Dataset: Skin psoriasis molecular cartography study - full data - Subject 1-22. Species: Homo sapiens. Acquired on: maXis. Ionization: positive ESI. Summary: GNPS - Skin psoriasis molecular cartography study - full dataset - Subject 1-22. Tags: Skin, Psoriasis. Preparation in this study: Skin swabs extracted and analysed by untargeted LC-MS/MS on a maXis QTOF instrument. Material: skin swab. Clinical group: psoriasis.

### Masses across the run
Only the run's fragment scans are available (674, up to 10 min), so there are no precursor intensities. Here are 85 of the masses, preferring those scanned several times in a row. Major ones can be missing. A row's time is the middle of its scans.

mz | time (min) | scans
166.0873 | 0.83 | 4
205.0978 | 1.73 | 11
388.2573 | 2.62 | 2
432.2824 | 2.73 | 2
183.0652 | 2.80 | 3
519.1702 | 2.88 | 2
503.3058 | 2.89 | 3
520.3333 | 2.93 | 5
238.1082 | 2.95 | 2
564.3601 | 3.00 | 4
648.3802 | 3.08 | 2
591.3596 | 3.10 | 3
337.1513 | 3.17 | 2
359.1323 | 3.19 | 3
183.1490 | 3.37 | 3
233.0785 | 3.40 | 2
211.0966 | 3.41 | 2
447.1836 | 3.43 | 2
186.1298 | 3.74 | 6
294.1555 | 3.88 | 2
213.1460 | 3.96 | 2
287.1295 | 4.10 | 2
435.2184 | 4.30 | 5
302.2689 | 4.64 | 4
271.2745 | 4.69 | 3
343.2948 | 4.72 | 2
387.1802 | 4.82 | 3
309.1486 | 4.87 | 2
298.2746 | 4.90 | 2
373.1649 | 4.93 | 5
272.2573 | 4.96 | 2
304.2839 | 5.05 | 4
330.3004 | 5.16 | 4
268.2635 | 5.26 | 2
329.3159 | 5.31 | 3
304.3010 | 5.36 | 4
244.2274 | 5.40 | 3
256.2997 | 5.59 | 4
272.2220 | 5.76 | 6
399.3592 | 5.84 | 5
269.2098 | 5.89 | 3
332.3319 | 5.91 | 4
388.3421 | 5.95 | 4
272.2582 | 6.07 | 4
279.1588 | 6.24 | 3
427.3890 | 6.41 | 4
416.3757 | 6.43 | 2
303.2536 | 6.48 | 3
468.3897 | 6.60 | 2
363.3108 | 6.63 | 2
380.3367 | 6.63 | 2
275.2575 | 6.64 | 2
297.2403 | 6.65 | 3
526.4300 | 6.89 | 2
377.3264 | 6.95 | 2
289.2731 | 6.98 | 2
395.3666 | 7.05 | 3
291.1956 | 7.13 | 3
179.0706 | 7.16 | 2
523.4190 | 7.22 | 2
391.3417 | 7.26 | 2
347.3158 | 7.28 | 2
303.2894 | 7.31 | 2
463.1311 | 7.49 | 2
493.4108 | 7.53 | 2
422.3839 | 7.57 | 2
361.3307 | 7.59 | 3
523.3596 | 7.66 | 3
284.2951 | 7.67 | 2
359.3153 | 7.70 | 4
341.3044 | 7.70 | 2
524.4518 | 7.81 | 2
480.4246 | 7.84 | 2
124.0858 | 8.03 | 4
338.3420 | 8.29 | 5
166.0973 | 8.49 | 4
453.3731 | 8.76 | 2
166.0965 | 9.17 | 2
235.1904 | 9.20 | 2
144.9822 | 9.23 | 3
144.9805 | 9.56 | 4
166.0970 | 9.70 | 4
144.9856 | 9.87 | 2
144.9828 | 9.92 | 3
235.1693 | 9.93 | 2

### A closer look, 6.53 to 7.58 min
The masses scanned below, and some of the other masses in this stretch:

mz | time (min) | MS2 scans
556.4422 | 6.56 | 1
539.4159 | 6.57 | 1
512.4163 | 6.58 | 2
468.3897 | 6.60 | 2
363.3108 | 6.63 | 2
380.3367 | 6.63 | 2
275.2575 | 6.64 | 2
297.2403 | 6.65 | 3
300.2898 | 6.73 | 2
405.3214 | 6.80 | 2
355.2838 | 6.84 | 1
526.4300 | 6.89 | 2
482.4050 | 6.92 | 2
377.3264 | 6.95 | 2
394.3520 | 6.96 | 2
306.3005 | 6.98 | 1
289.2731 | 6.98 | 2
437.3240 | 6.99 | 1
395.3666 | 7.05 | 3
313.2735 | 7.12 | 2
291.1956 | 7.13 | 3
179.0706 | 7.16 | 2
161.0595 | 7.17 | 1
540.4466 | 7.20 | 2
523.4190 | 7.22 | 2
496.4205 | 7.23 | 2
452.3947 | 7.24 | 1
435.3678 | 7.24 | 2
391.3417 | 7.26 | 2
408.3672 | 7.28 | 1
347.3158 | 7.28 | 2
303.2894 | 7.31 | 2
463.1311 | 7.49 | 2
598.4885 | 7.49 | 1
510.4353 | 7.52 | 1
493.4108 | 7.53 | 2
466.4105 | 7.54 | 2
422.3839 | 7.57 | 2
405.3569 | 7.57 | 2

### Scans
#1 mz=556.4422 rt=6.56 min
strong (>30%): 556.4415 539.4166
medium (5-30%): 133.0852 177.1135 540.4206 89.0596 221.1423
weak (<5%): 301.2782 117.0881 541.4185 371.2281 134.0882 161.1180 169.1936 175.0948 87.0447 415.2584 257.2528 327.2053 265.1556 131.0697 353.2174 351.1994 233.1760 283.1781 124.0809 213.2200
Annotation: Composition C28H62NO9+; not identified further. Estimated probability 1.00.
Peak formulas, by exact mass: m/z 556.4415 precursor; m/z 539.4166 C28H59O9+ (NH3 lost); m/z 371.2281 C16H35O9+; m/z 221.1423 C13H19NO2+•; m/z 177.1135 C11H15NO+•; m/z 169.1936 C12H25+; m/z 161.1180 C8H17O3+; m/z 133.0852 C6H13O3+; m/z 89.0596 C4H9O2+; m/z 87.0447 C4H7O2+

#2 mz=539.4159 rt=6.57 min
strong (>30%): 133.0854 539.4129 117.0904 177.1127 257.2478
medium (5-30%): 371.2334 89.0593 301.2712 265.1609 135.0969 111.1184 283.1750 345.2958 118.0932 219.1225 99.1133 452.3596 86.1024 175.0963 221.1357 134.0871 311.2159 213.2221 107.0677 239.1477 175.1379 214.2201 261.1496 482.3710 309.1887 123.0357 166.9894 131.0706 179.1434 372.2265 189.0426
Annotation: Ion C28H59O9+, likely [M+H]+ of C28H58O9; structure open. Estimated probability 0.93. Likely class: Organooxygen compounds.
Chance of each structure for C28H58O9 [M+H]+: Octaethylene glycol monododecyl ether, CCCCCCCCCCCCOCCOCCOCCOCCOCCOCCOCCOCCO, p=50%; something else, p=50%
Peak formulas, by exact mass: m/z 539.4129 precursor; m/z 309.1887 C14H29O7+; m/z 301.2712 C18H37O3+; m/z 283.1750 C12H27O7+; m/z 261.1496 C16H21O3+; m/z 257.2478 C16H33O2+; m/z 239.1477 C10H23O6+; m/z 219.1225 C10H19O5+; m/z 213.2221 C14H29O+; m/z 179.1434 C12H19O+; m/z 177.1127 C8H17O4+; m/z 175.0963 C8H15O4+; m/z 133.0854 C6H13O3+; m/z 131.0706 C6H11O3+; m/z 117.0904 C6H13O2+; m/z 89.0593 C4H9O2+

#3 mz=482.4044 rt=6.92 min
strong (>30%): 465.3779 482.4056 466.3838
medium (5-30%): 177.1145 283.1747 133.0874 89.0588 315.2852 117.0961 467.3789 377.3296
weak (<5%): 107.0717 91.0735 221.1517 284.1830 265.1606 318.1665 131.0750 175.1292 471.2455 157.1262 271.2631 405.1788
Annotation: Composition C25H56NO7+; not identified further. Estimated probability 0.94. Likely class: Organooxygen compounds.
Peak formulas, by exact mass: m/z 482.4056 precursor; m/z 465.3779 C25H53O7+ (NH3 lost); m/z 283.1747 C12H27O7+; m/z 221.1517 C14H21O2+

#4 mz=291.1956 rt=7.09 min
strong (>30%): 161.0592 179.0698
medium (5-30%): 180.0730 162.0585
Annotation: Tentatively Octinoxate, CCCCC(CC)COC(=O)C=Cc1ccc(OC)cc1 (C18H26O3, [M+H]+). Estimated probability 0.65. Likely class: Cinnamic acids and derivatives.
Chance of each structure for C18H26O3 [M+H]+: Octinoxate, CCCCC(CC)COC(=O)C=Cc1ccc(OC)cc1, p=65%; octyl 3-(4-methoxyphenyl)prop-2-enoate, CCCCCCCCOC(=O)C=Cc1ccc(OC)cc1, p=7%; octan-2-yl (E)-3-(4-methoxyphenyl)prop-2-enoate, CCCCCCC(C)OC(=O)C=Cc1ccc(OC)cc1, p=5%; something else, p=23%
Peak formulas, by exact mass: m/z 179.0698 C10H11O3+; m/z 161.0592 C10H9O2+

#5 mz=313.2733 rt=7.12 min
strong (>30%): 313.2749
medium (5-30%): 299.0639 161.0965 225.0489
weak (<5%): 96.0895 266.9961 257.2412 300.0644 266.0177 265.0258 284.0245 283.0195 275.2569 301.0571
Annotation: Tentative composition C19H37O3+. A better scan would help confirm this.

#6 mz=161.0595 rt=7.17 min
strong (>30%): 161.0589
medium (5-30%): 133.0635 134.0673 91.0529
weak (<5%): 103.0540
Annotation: Composition C10H9O2+; not identified further. May be an in-source fragment. Estimated probability 1.00.
Peak formulas, by exact mass: m/z 161.0589 precursor; m/z 133.0635 C9H9O+ (CO lost); m/z 103.0540 C8H7+ (C2H2O2 lost); m/z 91.0529 C7H7+ (C3H2O2 lost)

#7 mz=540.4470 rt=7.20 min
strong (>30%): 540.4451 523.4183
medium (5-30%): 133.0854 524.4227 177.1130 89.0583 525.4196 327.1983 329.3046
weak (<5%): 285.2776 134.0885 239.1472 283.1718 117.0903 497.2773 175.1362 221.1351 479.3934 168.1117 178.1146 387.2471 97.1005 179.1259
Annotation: Ion C28H62NO8+, likely [M+NH4]+ of C28H58O8; structure open. Estimated probability 0.89. Likely class: Organooxygen compounds.
Chance of each structure for C28H58O8 [M+NH4]+: CCCCCCCCCCCCCCOCCOCCOCCOCCOCCOCCOCCO, p=46%; something else, p=54%
Peak formulas, by exact mass: m/z 540.4451 precursor; m/z 523.4183 C28H59O8+ (NH3 lost); m/z 285.2776 C18H37O2+; m/z 239.1472 C10H23O6+; m/z 117.0903 C6H13O2+

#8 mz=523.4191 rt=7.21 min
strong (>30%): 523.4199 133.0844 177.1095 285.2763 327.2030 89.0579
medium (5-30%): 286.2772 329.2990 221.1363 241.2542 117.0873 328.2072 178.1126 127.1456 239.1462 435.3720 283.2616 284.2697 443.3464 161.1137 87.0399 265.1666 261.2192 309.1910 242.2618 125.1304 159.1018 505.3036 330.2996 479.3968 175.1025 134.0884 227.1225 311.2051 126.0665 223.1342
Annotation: Comes out with scan 7, and the two masses fit one molecule, C28H58O8, as [M+NH4]+ there and [M+H]+ here. So this ion is probably C28H59O8+.

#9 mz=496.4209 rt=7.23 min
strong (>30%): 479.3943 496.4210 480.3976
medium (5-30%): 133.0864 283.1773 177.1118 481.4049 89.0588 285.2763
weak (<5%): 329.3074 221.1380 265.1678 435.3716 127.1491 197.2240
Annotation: Tentatively 3,6,9,12,15,18-Hexaoxadotriacontan-1-ol, CCCCCCCCCCCCCCOCCOCCOCCOCCOCCOCCO or a related isomer (C26H54O7, [M+NH4]+). Estimated probability 0.66.
Peak formulas, by exact mass: m/z 496.4210 precursor; m/z 479.3943 C26H55O7+ (NH3 lost)

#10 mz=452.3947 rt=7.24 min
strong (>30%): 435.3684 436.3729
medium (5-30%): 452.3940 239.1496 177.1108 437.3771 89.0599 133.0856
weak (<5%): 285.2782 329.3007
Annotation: Tentatively CCCCCCCCCCCCCCOCCOCCOCCOCCOCCO or a related isomer (C24H50O6, [M+NH4]+). Estimated probability 0.65. Likely class: Organooxygen compounds.
Peak formulas, by exact mass: m/z 452.3940 precursor; m/z 435.3684 C24H51O6+ (NH3 lost); m/z 239.1496 C10H23O6+

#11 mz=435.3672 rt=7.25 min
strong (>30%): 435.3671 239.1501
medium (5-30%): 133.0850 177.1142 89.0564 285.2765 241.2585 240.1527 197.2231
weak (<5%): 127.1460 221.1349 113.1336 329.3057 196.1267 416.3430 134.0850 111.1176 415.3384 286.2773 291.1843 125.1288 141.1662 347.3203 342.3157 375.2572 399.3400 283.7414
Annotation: Elutes with scan 10, and the two masses fit one molecule, C24H50O6, as [M+NH4]+ there and [M+H]+ here. So this ion is probably C24H51O6+.
Chance of each structure for C24H50O6 [M+H]+: CCCCCCCCCCCCCCOCCOCCOCCOCCOCCO, p=41%; CCCCCCCCOCCOCCOCCOCCOCCOCCCCCC, p=20%; CCCCCCCOCCOCCOCCOCCOCCOCCCCCCC, p=6%; something else, p=33%
Peak formulas, by exact mass: m/z 435.3671 precursor; m/z 329.3057 C20H41O3+; m/z 285.2765 C18H37O2+; m/z 239.1501 C10H23O6+; m/z 113.1336 C8H17+; m/z 111.1176 C8H15+

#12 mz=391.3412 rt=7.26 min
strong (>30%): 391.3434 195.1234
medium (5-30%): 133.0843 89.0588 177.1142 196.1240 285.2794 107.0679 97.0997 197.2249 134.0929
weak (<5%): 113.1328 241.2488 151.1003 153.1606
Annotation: Ion C22H47O5+, likely [M+H]+ of C22H46O5; structure open. Estimated probability 0.96.
Chance of each structure for C22H46O5 [M+H]+: 2-[2-[2-(2-tetradecoxyethoxy)ethoxy]ethoxy]ethanol, CCCCCCCCCCCCCCOCCOCCOCCOCCO, p=48%; something else, p=52%
Peak formulas, by exact mass: m/z 391.3434 precursor; m/z 285.2794 C18H37O2+; m/z 197.2249 C14H29+; m/z 195.1234 C8H19O5+; m/z 113.1328 C8H17+

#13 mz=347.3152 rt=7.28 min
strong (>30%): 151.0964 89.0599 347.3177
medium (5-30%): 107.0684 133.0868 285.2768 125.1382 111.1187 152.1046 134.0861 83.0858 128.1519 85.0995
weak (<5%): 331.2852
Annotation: Tentatively 2-[2-(2-tetradecoxyethoxy)ethoxy]ethanol, CCCCCCCCCCCCCCOCCOCCOCCO or a related isomer (C20H42O4, [M+H]+). Estimated probability 0.50.
Peak formulas, by exact mass: m/z 347.3177 precursor; m/z 331.2852 C19H39O4+ (CH4 lost); m/z 285.2768 C18H37O2+ (C2H6O2 lost); m/z 151.0964 C6H15O4+; m/z 83.0858 C6H11+

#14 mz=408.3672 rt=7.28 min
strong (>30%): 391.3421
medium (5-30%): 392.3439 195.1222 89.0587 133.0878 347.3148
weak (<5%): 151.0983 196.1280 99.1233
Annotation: Comes out with scan 12, and together they fit one molecule, C22H46O5, as [M+H]+ there and [M+NH4]+ here. Tentatively 2-[2-[2-(2-tetradecoxyethoxy)ethoxy]ethoxy]ethanol, CCCCCCCCCCCCCCOCCOCCOCCOCCO or a related isomer (C22H46O5, [M+NH4]+). Estimated probability 0.62.
Peak formulas, by exact mass: m/z 391.3421 C22H47O5+ (NH3 lost); m/z 347.3148 C20H43O4+ (C2H7NO lost); m/z 195.1222 C8H19O5+

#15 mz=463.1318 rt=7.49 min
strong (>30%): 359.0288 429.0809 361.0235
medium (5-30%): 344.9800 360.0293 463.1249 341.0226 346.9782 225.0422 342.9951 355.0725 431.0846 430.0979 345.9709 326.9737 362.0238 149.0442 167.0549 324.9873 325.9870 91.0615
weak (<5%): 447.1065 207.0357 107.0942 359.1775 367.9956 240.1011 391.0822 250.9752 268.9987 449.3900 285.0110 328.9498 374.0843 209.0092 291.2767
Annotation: Likely siloxane background ion. A better scan would help confirm this. Estimated probability 0.93.

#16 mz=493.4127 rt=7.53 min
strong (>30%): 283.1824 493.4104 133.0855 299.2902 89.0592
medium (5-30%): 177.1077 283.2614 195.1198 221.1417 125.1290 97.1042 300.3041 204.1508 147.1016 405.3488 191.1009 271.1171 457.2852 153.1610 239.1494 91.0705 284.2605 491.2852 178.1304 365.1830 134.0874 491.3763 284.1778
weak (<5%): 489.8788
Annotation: Tentative composition C27H57O7+. A better scan would help confirm this. Some main peaks are unassigned, so the spectrum may be mixed.

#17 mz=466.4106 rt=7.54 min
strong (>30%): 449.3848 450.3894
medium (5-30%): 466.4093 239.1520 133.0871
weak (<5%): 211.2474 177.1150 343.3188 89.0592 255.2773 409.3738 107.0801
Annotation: Tentative composition C25H56NO6+. Another ion of the same compound would help confirm this. Estimated probability 0.72.
Peak formulas, by exact mass: m/z 466.4093 precursor; m/z 449.3848 C25H53O6+ (NH3 lost)

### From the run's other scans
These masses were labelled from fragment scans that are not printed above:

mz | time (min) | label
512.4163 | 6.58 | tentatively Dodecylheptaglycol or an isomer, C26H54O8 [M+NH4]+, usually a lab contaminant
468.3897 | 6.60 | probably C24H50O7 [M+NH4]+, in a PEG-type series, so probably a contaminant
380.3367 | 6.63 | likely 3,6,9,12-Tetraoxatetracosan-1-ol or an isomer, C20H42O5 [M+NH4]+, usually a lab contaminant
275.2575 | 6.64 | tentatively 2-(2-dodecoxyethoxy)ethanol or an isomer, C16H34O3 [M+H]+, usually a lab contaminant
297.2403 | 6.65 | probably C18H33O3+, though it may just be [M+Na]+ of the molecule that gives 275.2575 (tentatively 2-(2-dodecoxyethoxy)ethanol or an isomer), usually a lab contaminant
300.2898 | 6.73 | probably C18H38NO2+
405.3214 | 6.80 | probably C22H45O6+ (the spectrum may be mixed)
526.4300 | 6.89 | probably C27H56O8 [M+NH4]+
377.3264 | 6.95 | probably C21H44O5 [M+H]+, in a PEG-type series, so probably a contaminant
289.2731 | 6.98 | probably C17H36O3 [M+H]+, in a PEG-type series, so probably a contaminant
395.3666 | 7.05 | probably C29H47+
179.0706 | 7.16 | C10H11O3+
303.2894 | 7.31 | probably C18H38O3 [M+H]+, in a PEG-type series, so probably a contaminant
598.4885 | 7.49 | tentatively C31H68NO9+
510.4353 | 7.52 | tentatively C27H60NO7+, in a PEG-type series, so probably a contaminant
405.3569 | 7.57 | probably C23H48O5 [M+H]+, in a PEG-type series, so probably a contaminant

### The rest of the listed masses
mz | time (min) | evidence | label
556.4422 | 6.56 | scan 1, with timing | probably [M+NH4]+ of the molecule that gives 539.4159 (C28H58O9)
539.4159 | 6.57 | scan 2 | probably C28H58O9 [M+H]+
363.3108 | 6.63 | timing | probably [M+H]+ of the molecule that gives 380.3367 (likely 3,6,9,12-Tetraoxatetracosan-1-ol or an isomer), usually a lab contaminant
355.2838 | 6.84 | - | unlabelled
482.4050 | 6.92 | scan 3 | C25H56NO7+
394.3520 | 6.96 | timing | probably [M+NH4]+ of the molecule that gives 377.3264 (C21H44O5), in a PEG-type series, so probably a contaminant
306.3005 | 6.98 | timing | probably [M+NH4]+ of the molecule that gives 289.2731 (C17H36O3), in a PEG-type series, so probably a contaminant
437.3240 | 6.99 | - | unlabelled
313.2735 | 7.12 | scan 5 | tentatively C19H37O3+
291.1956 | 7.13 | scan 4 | tentatively Octinoxate, C18H26O3 [M+H]+, usually a lab contaminant
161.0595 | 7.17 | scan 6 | C10H9O2+
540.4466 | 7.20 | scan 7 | probably C28H58O8 [M+NH4]+
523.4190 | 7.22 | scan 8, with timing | probably [M+H]+ of the molecule that gives 540.4466 (C28H58O8)
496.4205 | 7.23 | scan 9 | tentatively 3,6,9,12,15,18-Hexaoxadotriacontan-1-ol or an isomer, C26H54O7 [M+NH4]+, usually a lab contaminant
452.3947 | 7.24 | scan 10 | tentatively CCCCCCCCCCCCCCOCCOCCOCCOCCOCCO or an isomer, C24H50O6 [M+NH4]+, usually a lab contaminant
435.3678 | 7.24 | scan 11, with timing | probably [M+H]+ of the molecule that gives 452.3947 (tentatively CCCCCCCCCCCCCCOCCOCCOCCOCCOCCO or an isomer), usually a lab contaminant
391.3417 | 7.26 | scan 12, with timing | probably [M+H]+ of the molecule that gives 408.3672 (C22H46O5), usually a lab contaminant
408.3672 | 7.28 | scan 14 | tentatively 2-[2-[2-(2-tetradecoxyethoxy)ethoxy]ethoxy]ethanol or an isomer, C22H46O5 [M+NH4]+, usually a lab contaminant
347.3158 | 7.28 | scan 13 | tentatively 2-[2-(2-tetradecoxyethoxy)ethoxy]ethanol or an isomer, C20H42O4 [M+H]+, usually a lab contaminant
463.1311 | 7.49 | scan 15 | probably a siloxane background ion
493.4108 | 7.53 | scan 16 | tentatively C27H57O7+ (the spectrum may be mixed), in a PEG-type series, so probably a contaminant
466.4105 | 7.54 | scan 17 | tentatively C25H56NO6+, in a PEG-type series, so probably a contaminant
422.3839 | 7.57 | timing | probably [M+NH4]+ of the molecule that gives 405.3569 (C23H48O5), in a PEG-type series, so probably a contaminant

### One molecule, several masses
- At 6.57 min, 2 masses probably come from one molecule, C28H58O9: 539.4159 [M+H]+ and 556.4422 [M+NH4]+.
- At 6.63 min, 2 masses probably come from one molecule, likely 3,6,9,12-Tetraoxatetracosan-1-ol or an isomer (C20H42O5), usually a lab contaminant: 380.3367 [M+NH4]+ and 363.3108 [M+H]+.
- At 6.95 min, 2 masses probably come from one molecule, C21H44O5, in a PEG-type series, so probably a contaminant: 377.3264 [M+H]+ and 394.3520 [M+NH4]+.
- At 6.98 min, 2 masses probably come from one molecule, C17H36O3, in a PEG-type series, so probably a contaminant: 289.2731 [M+H]+ and 306.3005 [M+NH4]+.
- At 7.20 min, 2 masses probably come from one molecule, C28H58O8: 540.4466 [M+NH4]+ and 523.4190 [M+H]+.
- At 7.24 min, 2 masses probably come from one molecule, tentatively CCCCCCCCCCCCCCOCCOCCOCCOCCOCCO or an isomer (C24H50O6), usually a lab contaminant: 452.3947 [M+NH4]+ and 435.3678 [M+H]+.
- At 7.28 min, 2 masses probably come from one molecule, tentatively 2-[2-[2-(2-tetradecoxyethoxy)ethoxy]ethoxy]ethanol or an isomer (C22H46O5), usually a lab contaminant: 408.3672 [M+NH4]+ and 391.3417 [M+H]+.
- At 7.57 min, 2 masses probably come from one molecule, C23H48O5, in a PEG-type series, so probably a contaminant: 405.3569 [M+H]+ and 422.3839 [M+NH4]+.